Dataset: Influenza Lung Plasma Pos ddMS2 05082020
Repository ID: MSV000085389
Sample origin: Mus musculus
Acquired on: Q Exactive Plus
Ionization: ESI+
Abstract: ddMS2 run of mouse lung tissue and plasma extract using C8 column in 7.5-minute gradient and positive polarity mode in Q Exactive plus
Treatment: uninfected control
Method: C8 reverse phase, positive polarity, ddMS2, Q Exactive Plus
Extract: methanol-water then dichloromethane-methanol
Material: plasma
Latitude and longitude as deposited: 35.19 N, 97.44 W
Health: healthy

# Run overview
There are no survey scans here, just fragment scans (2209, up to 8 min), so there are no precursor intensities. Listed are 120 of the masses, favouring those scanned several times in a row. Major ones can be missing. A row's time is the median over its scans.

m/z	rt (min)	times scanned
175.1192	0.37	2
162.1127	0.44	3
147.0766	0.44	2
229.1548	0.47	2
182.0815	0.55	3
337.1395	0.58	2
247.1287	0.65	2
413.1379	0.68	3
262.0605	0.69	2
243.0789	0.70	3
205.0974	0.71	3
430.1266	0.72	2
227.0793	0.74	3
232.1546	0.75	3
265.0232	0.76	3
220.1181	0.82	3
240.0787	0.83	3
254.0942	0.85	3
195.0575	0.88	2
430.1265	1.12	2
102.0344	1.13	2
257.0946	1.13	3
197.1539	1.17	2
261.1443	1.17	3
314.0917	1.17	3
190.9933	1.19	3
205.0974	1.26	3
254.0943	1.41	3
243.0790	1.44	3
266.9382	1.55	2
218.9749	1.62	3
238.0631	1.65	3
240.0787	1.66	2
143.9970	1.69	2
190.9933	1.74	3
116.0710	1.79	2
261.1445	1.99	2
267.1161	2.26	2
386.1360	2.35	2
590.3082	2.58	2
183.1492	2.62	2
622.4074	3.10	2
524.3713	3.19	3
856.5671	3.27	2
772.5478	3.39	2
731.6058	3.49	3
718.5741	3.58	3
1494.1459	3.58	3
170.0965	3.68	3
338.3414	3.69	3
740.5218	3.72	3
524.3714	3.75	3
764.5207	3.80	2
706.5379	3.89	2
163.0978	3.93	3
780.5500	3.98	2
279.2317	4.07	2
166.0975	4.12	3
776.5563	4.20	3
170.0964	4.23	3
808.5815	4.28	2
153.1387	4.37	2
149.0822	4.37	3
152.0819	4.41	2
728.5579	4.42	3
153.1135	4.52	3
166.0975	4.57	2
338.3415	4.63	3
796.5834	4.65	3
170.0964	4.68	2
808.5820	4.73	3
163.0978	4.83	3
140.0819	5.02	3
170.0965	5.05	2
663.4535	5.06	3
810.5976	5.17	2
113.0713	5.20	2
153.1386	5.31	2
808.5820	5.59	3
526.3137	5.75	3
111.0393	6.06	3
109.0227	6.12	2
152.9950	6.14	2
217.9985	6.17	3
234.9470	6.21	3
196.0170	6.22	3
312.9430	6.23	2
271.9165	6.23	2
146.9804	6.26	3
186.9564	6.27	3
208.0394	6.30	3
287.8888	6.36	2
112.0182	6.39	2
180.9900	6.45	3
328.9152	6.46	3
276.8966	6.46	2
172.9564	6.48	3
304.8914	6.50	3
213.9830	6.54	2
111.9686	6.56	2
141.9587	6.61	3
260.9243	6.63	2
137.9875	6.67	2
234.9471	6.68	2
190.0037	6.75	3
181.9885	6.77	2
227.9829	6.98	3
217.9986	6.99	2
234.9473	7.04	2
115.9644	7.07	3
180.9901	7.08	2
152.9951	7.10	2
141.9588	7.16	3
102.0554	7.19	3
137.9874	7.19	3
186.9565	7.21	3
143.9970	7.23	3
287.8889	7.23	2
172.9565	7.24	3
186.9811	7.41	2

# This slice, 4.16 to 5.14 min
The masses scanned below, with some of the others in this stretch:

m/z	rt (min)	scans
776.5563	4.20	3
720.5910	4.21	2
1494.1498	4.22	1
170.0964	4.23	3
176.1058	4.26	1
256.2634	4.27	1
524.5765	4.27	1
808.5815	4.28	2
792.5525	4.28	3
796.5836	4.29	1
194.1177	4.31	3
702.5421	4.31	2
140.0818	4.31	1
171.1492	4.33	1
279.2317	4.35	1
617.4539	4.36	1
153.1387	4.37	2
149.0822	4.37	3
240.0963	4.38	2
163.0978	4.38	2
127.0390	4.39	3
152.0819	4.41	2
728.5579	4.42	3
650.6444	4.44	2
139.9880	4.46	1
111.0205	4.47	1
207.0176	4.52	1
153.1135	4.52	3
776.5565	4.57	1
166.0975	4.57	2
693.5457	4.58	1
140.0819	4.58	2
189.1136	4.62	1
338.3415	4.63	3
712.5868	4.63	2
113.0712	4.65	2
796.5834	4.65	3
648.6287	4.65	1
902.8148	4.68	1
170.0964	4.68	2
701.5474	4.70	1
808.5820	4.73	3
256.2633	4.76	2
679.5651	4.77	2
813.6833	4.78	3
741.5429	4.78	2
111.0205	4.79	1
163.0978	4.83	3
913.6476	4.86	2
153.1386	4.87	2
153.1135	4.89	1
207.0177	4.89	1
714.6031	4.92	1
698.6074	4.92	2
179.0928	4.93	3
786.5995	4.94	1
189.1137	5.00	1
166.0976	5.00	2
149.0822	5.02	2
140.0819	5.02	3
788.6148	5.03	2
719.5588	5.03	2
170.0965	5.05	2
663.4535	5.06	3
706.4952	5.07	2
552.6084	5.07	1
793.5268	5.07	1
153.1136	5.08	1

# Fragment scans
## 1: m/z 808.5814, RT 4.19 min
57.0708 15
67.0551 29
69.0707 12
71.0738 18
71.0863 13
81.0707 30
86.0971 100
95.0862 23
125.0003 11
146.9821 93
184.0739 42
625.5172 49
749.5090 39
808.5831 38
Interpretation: C44H84NNaO8P+; most likely C44H84NO8P as [M+Na]+. No structure assigned. Confidence 0.75. Likely class: Glycerophospholipids.
Peak formulas, by exact mass: 808.5831 C44H84NNaO8P+ (precursor); 146.9821 C2H5NaO4P+; 95.0862 C7H11+; 86.0971 C5H12N+; 81.0707 C6H9+; 71.0863 C5H11+; 69.0707 C5H9+; 67.0551 C5H7+; 57.0708 C4H9+

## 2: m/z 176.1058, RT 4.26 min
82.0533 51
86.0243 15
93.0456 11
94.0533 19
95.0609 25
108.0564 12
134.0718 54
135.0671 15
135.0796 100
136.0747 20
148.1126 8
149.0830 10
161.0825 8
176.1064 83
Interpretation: Low-mass fragments fit 149.0830 C7H9N4+, 148.1126 C10H14N+, 135.0671 C6H7N4+, 134.0718 C7H8N3+, 108.0564 C5H6N3+.

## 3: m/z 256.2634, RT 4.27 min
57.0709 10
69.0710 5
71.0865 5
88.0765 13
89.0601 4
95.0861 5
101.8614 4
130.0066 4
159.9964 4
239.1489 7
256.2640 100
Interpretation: [M+H]+ of C16H33NO; a weak lead is Palmitamide, CCCCCCCCCCCCCCCC(N)=O or something close to it. Confidence 0.55. Likely class: Fatty Acyls.
Peak formulas, by exact mass: 256.2640 C16H34NO+ (precursor); 95.0861 C7H11+; 88.0765 C4H10NO+; 71.0865 C5H11+; 69.0710 C5H9+; 57.0709 C4H9+

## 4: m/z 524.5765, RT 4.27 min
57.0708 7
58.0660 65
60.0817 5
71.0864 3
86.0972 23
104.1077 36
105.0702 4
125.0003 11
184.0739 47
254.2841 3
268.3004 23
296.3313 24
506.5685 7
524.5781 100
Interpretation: Precursor loses H2O to 506.5685. Low-mass fragments fit 105.0702 C8H9+, 104.1077 C5H14NO+, 86.0972 C5H12N+, 71.0864 C5H11+, 60.0817 C3H10N+, 58.0660 C3H8N+, 57.0708 C4H9+.

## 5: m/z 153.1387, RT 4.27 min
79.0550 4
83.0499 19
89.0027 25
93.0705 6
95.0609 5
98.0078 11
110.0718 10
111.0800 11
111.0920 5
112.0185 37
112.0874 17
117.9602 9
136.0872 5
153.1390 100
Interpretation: Ion formula probably C9H17N2+. This ion alone may not settle the call. Some main peaks are unassigned, so the spectrum may be mixed.

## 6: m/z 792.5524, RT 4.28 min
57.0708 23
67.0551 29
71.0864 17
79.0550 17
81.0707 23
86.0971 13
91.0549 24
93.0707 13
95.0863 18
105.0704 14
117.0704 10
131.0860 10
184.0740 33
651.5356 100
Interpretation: Ion formula probably C45H79NO8P+. Confidence 0.85. Likely class: Glycerophospholipids.
Peak formulas, by exact mass: 184.0740 C5H15NO4P+; 131.0860 C10H11+; 117.0704 C9H9+; 105.0704 C8H9+; 95.0863 C7H11+; 93.0707 C7H9+; 91.0549 C7H7+; 86.0971 C5H12N+; 81.0707 C6H9+; 79.0550 C6H7+; 71.0864 C5H11+; 67.0551 C5H7+; 57.0708 C4H9+

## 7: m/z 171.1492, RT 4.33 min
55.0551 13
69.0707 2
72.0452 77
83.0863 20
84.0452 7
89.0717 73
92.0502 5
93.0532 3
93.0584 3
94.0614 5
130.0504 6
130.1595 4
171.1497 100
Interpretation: C9H19N2O+; most likely C9H18N2O as [M+H]+. No structure assigned. Confidence 0.88.
Structure candidates for C9H18N2O [M+H]+, most likely first: 3-Cyclohexyl-1,1-dimethylurea, CN(C)C(=O)NC1CCCCC1, p=0.27; something else, p=0.73
Peak formulas, by exact mass: 171.1497 C9H19N2O+ (precursor); 92.0502 C6H6N+; 89.0717 C3H9N2O+ (loss of C6H10); 84.0452 C4H6NO+ (loss of C5H13N); 83.0863 C6H11+ (loss of C3H8N2O); 72.0452 C3H6NO+ (loss of C6H13N); 55.0551 C4H7+

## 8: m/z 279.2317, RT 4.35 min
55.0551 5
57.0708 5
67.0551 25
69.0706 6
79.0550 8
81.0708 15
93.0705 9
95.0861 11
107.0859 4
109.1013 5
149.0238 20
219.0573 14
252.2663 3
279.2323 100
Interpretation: A weak lead: FA 18:2;O, C18H32O3, [M+H-H2O]+. Confidence 0.53.
Peak formulas, by exact mass: 279.2323 C18H31O2+ (precursor); 109.1013 C8H13+; 107.0859 C8H11+; 95.0861 C7H11+; 93.0705 C7H9+; 81.0708 C6H9+; 79.0550 C6H7+; 69.0706 C5H9+; 67.0551 C5H7+; 57.0708 C4H9+; 55.0551 C4H7+

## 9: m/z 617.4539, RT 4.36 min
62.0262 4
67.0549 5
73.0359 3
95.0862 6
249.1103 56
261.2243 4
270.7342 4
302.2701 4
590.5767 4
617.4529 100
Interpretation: Low-mass fragments fit 95.0862 C7H11+, 67.0549 C5H7+. Ranked ion formulas (unconfirmed): C36H61N2O6+ 0.09.

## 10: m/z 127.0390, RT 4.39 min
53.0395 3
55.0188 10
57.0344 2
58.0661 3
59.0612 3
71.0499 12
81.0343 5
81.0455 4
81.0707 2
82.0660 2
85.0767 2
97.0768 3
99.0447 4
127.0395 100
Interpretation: Precursor loses CO to 99.0447, CH2O2 to 81.0343, C2H2O3 to 53.0395. Low-mass fragments fit 99.0447 C5H7O2+, 81.0455 C4H5N2+, 81.0343 C5H5O+, 71.0499 C4H7O+, 57.0344 C3H5O+, 55.0188 C3H3O+, 53.0395 C4H5+.

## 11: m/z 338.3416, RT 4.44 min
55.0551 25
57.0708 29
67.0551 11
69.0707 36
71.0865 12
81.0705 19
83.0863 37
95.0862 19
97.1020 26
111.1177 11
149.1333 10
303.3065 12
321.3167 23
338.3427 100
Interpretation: C22H44NO+; most likely C22H43NO as [M+H]+. No structure assigned. Confidence 0.92. Likely class: Fatty Acyls.
Peak formulas, by exact mass: 338.3427 C22H44NO+ (precursor); 321.3167 C22H41O+ (loss of NH3); 303.3065 C22H39+ (loss of H2O + NH3); 149.1333 C11H17+; 111.1177 C8H15+; 97.1020 C7H13+; 95.0862 C7H11+; 83.0863 C6H11+; 81.0705 C6H9+; 71.0865 C5H11+; 69.0707 C5H9+; 67.0551 C5H7+; 57.0708 C4H9+; 55.0551 C4H7+

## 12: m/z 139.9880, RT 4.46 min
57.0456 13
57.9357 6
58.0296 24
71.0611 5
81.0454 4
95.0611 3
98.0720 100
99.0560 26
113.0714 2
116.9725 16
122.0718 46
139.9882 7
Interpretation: No annotation.

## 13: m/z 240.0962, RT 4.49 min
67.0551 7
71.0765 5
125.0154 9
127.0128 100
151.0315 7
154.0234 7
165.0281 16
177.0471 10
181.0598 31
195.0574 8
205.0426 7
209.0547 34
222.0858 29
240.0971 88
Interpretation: Ion formula probably C13H17ClNO+. What was isolated is the M+2 isotope of that ion.

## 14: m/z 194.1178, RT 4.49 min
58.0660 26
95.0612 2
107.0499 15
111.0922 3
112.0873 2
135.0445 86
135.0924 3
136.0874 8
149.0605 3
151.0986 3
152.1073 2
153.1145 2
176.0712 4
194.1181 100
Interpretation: C11H16NO2+; most likely C11H16NO2 as [M]+. No structure assigned. Confidence 0.86.
Structure candidates for C11H16NO2 [M]+, most likely first: (4-carboxyphenyl)methyl-trimethylazanium, C[N+](C)(C)Cc1ccc(C(=O)O)cc1, p=0.57; (3-carboxyphenyl)methyl-trimethylazanium, C[N+](C)(C)Cc1cccc(C(=O)O)c1, p=0.06; something else, p=0.37
Peak formulas, by exact mass: 194.1181 C11H16NO2+ (precursor); 135.0445 C8H7O2+ (loss of C3H9N); 107.0499 C7H7O+ (loss of C4H9NO); 58.0660 C3H8N+

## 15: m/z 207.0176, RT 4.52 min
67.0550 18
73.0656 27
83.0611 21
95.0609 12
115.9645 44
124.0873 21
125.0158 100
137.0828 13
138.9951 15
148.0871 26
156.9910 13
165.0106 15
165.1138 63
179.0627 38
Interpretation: Low-mass fragments fit 95.0609 C5H7N2+, 83.0611 C4H7N2+.

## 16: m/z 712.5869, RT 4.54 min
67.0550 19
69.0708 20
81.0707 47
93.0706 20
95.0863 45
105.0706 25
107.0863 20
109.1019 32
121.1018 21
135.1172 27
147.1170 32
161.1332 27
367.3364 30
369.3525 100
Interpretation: Ion formula probably C45H78NO5+. Confidence 0.64.
Peak formulas, by exact mass: 369.3525 C27H45+; 367.3364 C27H43+; 161.1332 C12H17+; 147.1170 C11H15+; 135.1172 C10H15+; 121.1018 C9H13+; 109.1019 C8H13+; 107.0863 C8H11+; 105.0706 C8H9+; 95.0863 C7H11+; 93.0706 C7H9+; 81.0707 C6H9+; 69.0708 C5H9+; 67.0550 C5H7+

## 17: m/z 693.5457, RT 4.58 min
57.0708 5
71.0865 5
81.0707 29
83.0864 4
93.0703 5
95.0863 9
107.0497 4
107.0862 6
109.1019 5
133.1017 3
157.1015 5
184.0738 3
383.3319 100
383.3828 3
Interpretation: Ranked ion formulas (unconfirmed): C45H73O5+ 0.69. The first would be C45H72O5 as [M+H]+. Under C45H73O5+: fragment formulas: 383.3319 C27H43O+, 157.1015 C12H13+, 109.1019 C8H13+, 107.0862 C8H11+, 95.0863 C7H11+, 93.0703 C7H9+, 83.0864 C6H11+, 81.0707 C6H9+, 71.0865 C5H11+, 57.0708 C4H9+.

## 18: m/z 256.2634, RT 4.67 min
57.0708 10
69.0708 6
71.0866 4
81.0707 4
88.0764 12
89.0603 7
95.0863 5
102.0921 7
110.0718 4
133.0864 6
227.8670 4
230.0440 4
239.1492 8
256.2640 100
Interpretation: C16H34NO+; most likely C16H33NO as [M+H]+. No structure assigned. Confidence 0.84.
Structure candidates for C16H33NO [M+H]+, most likely first: Palmitamide, CCCCCCCCCCCCCCCC(N)=O, p=0.14; something else, p=0.86
Peak formulas, by exact mass: 256.2640 C16H34NO+ (precursor); 102.0921 C5H12NO+; 95.0863 C7H11+; 88.0764 C4H10NO+; 81.0707 C6H9+; 71.0866 C5H11+; 69.0708 C5H9+; 57.0708 C4H9+

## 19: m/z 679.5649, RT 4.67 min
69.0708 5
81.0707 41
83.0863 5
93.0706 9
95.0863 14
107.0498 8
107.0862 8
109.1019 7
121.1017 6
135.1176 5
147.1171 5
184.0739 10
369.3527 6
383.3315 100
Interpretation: Ion formula probably C45H75O4+. This ion alone may not settle the call. Confidence 0.58.
Peak formulas, by exact mass: 383.3315 C27H43O+; 369.3527 C27H45+; 147.1171 C11H15+; 135.1176 C10H15+; 121.1017 C9H13+; 109.1019 C8H13+; 107.0862 C8H11+; 107.0498 C7H7O+; 95.0863 C7H11+; 93.0706 C7H9+; 83.0863 C6H11+; 81.0707 C6H9+; 69.0708 C5H9+

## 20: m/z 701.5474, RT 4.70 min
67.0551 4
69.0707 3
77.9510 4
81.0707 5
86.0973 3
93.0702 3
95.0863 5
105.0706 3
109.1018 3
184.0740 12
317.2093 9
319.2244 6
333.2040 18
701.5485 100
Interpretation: Low-mass fragments fit 109.1018 C8H13+, 105.0706 C8H9+, 95.0863 C7H11+, 93.0702 C7H9+, 86.0973 C5H12N+, 81.0707 C6H9+, 69.0707 C5H9+, 67.0551 C5H7+.

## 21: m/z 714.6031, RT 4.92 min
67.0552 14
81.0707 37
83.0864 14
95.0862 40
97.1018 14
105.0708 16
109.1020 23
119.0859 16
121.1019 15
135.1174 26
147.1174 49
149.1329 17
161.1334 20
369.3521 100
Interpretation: Low-mass fragments fit 161.1334 C12H17+, 149.1329 C11H17+, 147.1174 C11H15+, 135.1174 C10H15+, 121.1019 C9H13+, 119.0859 C9H11+, 109.1020 C8H13+, 105.0708 C8H9+, 97.1018 C7H13+, 95.0862 C7H11+, 83.0864 C6H11+, 81.0707 C6H9+, 67.0552 C5H7+.

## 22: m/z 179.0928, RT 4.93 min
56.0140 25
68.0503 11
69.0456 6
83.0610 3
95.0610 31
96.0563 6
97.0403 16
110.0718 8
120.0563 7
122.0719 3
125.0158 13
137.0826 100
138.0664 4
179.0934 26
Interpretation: Composition C8H11N4O+; not identified further. Confidence 1.00. Likely class: Azoles.
Peak formulas, by exact mass: 179.0934 C8H11N4O+ (precursor); 138.0664 C6H8N3O+ (loss of C2H3N); 137.0826 C6H9N4+ (loss of C2H2O); 120.0563 C6H6N3+ (loss of C2H5NO); 110.0718 C5H8N3+ (loss of C3H3NO); 97.0403 C4H5N2O+ (loss of C4H6N2); 96.0563 C4H6N3+ (loss of C4H5NO); 95.0610 C5H7N2+ (loss of C3H4N2O); 69.0456 C3H5N2+; 68.0503 C4H6N+; 56.0140 C2H2NO+

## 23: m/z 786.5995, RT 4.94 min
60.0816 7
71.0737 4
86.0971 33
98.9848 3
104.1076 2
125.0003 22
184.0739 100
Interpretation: PC 36:2, C44H84NO8P, [M+H]+; phosphatidylcholine by its class-specific fragments.
Peak formulas, by exact mass: 184.0739 C5H15NO4P+; 125.0003 C2H6O4P+; 86.0971 C5H12N+; 60.0816 C3H10N+

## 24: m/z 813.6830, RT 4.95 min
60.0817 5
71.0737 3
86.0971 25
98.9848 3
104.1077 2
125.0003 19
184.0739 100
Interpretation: Fragments are those of a sphingomyelin. Mass fits SM 42:2;O2, C47H93N2O6P, as [M+H]+.
Peak formulas, by exact mass: 184.0739 C5H15NO4P+; 125.0003 C2H6O4P+; 86.0971 C5H12N+; 60.0817 C3H10N+

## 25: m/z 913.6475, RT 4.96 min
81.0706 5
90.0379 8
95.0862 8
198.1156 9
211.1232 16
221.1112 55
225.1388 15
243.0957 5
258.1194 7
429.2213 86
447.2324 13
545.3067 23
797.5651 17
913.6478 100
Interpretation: Low-mass fragments fit 95.0862 C7H11+, 81.0706 C6H9+.

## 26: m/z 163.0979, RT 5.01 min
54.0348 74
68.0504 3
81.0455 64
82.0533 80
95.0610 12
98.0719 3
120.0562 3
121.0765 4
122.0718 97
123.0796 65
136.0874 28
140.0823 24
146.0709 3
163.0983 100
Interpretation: Composition C8H11N4+; not identified further. Confidence 1.00.
Peak formulas, by exact mass: 163.0983 C8H11N4+ (precursor); 136.0874 C7H10N3+ (loss of HCN); 123.0796 C6H9N3+•; 122.0718 C6H8N3+ (loss of C2H3N); 121.0765 C7H9N2+ (loss of CH2N2); 95.0610 C5H7N2+ (loss of C3H4N2); 81.0455 C4H5N2+ (loss of C4H6N2); 54.0348 C3H4N+

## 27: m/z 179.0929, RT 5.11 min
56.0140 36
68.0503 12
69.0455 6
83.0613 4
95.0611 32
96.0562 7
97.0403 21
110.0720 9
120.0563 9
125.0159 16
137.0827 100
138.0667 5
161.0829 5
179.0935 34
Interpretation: Composition C8H11N4O+; not identified further. Confidence 1.00. Likely class: Azoles.
Peak formulas, by exact mass: 179.0935 C8H11N4O+ (precursor); 161.0829 C8H9N4+ (loss of H2O); 138.0667 C6H8N3O+ (loss of C2H3N); 137.0827 C6H9N4+ (loss of C2H2O); 120.0563 C6H6N3+ (loss of C2H5NO); 110.0720 C5H8N3+ (loss of C3H3NO); 97.0403 C4H5N2O+ (loss of C4H6N2); 96.0562 C4H6N3+ (loss of C4H5NO); 95.0611 C5H7N2+ (loss of C3H4N2O); 83.0613 C4H7N2+ (loss of C4H4N2O); 69.0455 C3H5N2+; 68.0503 C4H6N+; 56.0140 C2H2NO+

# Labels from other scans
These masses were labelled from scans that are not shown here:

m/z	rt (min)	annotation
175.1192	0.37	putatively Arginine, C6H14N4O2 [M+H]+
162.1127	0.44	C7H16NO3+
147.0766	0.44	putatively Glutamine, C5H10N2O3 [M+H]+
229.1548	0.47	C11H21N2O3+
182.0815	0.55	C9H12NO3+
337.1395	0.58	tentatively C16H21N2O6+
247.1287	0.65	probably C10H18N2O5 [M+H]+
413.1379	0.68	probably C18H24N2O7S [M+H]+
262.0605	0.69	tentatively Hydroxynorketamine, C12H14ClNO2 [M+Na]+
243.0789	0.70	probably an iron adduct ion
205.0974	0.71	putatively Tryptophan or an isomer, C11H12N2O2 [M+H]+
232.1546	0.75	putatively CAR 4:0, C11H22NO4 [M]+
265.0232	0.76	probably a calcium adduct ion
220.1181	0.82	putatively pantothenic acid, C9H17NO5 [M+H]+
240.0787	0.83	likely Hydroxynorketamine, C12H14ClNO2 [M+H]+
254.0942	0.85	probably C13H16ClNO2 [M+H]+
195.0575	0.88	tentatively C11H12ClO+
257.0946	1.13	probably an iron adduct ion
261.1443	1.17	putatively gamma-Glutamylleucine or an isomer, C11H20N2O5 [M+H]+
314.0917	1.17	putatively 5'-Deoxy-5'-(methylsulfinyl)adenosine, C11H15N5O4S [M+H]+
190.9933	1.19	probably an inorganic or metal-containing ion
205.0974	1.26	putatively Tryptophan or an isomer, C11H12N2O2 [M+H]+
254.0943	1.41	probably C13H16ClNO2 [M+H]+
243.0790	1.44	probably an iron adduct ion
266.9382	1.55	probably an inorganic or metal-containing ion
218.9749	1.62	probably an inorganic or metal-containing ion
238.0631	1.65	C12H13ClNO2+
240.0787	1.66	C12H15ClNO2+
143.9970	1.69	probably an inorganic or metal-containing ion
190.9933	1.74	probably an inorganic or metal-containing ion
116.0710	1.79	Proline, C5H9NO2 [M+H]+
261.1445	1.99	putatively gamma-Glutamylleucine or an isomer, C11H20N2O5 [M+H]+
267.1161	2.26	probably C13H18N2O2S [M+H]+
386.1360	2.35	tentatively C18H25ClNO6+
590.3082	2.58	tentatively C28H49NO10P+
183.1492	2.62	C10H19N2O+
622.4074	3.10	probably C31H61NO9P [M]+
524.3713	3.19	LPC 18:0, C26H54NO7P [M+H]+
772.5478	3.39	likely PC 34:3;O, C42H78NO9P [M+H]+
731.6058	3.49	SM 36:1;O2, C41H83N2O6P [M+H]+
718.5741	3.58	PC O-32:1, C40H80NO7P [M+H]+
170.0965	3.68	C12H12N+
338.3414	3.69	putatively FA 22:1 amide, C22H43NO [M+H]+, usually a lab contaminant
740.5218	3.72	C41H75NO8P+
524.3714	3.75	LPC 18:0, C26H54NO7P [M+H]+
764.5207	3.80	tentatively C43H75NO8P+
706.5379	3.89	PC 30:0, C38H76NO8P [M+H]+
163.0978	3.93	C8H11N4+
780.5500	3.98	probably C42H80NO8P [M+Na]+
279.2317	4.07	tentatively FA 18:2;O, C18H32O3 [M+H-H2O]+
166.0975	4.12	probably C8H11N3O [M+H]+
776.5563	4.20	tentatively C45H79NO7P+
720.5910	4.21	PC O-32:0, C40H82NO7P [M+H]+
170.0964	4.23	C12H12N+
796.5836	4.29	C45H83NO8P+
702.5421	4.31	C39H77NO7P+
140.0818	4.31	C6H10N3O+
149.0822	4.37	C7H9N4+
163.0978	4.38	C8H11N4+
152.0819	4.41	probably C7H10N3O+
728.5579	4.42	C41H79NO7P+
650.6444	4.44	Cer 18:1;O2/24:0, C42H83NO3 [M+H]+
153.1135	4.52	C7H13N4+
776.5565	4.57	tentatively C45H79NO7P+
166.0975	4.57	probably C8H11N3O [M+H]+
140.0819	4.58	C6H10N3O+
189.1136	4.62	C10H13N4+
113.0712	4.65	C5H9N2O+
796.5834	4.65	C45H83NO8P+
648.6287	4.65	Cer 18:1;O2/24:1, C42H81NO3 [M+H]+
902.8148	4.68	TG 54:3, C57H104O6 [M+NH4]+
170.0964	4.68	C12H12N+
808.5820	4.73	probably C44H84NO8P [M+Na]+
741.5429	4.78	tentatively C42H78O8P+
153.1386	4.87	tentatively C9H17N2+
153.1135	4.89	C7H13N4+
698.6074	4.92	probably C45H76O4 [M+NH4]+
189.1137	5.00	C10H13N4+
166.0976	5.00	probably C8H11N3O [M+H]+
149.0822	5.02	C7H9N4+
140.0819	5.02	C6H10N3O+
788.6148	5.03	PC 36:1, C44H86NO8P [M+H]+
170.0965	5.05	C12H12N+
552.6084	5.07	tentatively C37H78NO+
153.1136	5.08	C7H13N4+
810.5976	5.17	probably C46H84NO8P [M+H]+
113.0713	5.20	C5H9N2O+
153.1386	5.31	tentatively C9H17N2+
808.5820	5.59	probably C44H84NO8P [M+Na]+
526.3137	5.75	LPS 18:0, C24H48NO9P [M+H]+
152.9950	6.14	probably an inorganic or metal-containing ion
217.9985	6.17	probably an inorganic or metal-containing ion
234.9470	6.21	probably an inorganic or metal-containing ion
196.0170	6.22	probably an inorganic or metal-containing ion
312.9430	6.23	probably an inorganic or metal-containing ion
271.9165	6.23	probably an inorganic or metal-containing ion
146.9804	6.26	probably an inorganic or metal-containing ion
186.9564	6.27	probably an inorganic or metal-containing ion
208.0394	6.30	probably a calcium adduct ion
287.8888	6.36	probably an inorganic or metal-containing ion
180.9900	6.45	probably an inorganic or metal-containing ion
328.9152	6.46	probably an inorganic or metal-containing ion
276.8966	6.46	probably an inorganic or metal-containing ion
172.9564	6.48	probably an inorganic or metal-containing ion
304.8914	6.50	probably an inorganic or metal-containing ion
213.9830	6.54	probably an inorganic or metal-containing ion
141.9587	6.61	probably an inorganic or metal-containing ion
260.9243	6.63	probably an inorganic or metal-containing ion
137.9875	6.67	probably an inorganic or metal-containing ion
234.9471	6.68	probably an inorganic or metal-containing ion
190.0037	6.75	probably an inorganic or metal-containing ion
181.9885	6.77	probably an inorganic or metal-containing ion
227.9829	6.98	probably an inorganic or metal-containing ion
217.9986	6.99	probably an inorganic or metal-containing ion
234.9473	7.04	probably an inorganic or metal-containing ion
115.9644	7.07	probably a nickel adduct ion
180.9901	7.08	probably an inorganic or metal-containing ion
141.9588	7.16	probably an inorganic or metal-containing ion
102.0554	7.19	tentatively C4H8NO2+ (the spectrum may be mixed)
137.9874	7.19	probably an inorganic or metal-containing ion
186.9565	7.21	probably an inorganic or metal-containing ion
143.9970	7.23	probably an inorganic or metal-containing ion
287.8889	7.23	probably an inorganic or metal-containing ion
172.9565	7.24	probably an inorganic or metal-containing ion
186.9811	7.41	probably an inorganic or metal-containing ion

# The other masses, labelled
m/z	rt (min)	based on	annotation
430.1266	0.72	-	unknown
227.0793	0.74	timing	probably [M+Na]+ of the molecule that gives 205.0974 (putatively Tryptophan or an isomer)
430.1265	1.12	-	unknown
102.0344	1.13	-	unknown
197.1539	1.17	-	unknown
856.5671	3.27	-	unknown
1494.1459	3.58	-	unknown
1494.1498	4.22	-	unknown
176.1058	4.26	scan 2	unknown
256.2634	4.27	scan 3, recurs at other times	tentatively Palmitamide or an isomer, C16H33NO [M+H]+, usually a lab contaminant (perhaps background, or a peak's tail)
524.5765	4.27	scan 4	unknown
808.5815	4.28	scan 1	probably C44H84NO8P [M+Na]+
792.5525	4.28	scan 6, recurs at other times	tentatively C45H79NO8P+ (perhaps background, or a peak's tail)
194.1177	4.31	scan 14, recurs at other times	probably C11H16NO2 [M]+ (perhaps background, or a peak's tail)
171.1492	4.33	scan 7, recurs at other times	probably C9H18N2O [M+H]+ (perhaps background, or a peak's tail)
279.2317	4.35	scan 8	tentatively FA 18:2;O, C18H32O3 [M+H-H2O]+
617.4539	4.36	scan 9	unknown
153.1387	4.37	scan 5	tentatively C9H17N2+ (the spectrum may be mixed)
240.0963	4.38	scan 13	perhaps an isotope peak of C13H17ClNO+
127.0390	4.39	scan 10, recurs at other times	unknown (perhaps background, or a peak's tail)
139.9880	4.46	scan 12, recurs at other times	unknown (perhaps background, or a peak's tail)
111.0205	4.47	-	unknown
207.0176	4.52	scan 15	unknown
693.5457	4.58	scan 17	unknown
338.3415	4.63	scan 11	probably C22H43NO [M+H]+
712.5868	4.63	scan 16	tentatively C45H78NO5+
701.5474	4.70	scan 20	unknown
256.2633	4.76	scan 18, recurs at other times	probably C16H33NO [M+H]+ (perhaps background, or a peak's tail)
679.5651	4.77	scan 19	tentatively C45H75O4+
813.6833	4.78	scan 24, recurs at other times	SM 42:2;O2, C47H93N2O6P [M+H]+ (perhaps background, or a peak's tail)
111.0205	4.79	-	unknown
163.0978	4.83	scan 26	C8H11N4+
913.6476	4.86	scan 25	unknown
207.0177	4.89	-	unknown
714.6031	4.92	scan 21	unknown
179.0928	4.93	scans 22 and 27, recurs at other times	C8H11N4O+ (perhaps background, or a peak's tail)
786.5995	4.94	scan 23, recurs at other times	PC 36:2, C44H84NO8P [M+H]+ (perhaps background, or a peak's tail)
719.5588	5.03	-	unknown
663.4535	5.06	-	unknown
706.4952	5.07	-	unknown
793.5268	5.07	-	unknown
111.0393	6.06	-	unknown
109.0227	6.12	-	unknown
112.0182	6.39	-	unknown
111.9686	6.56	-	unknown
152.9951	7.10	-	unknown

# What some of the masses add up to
- At 0.71 min, 2 masses probably come from one molecule, putatively Tryptophan or an isomer (C11H12N2O2): 205.0974 [M+H]+ and 227.0793 [M+Na]+.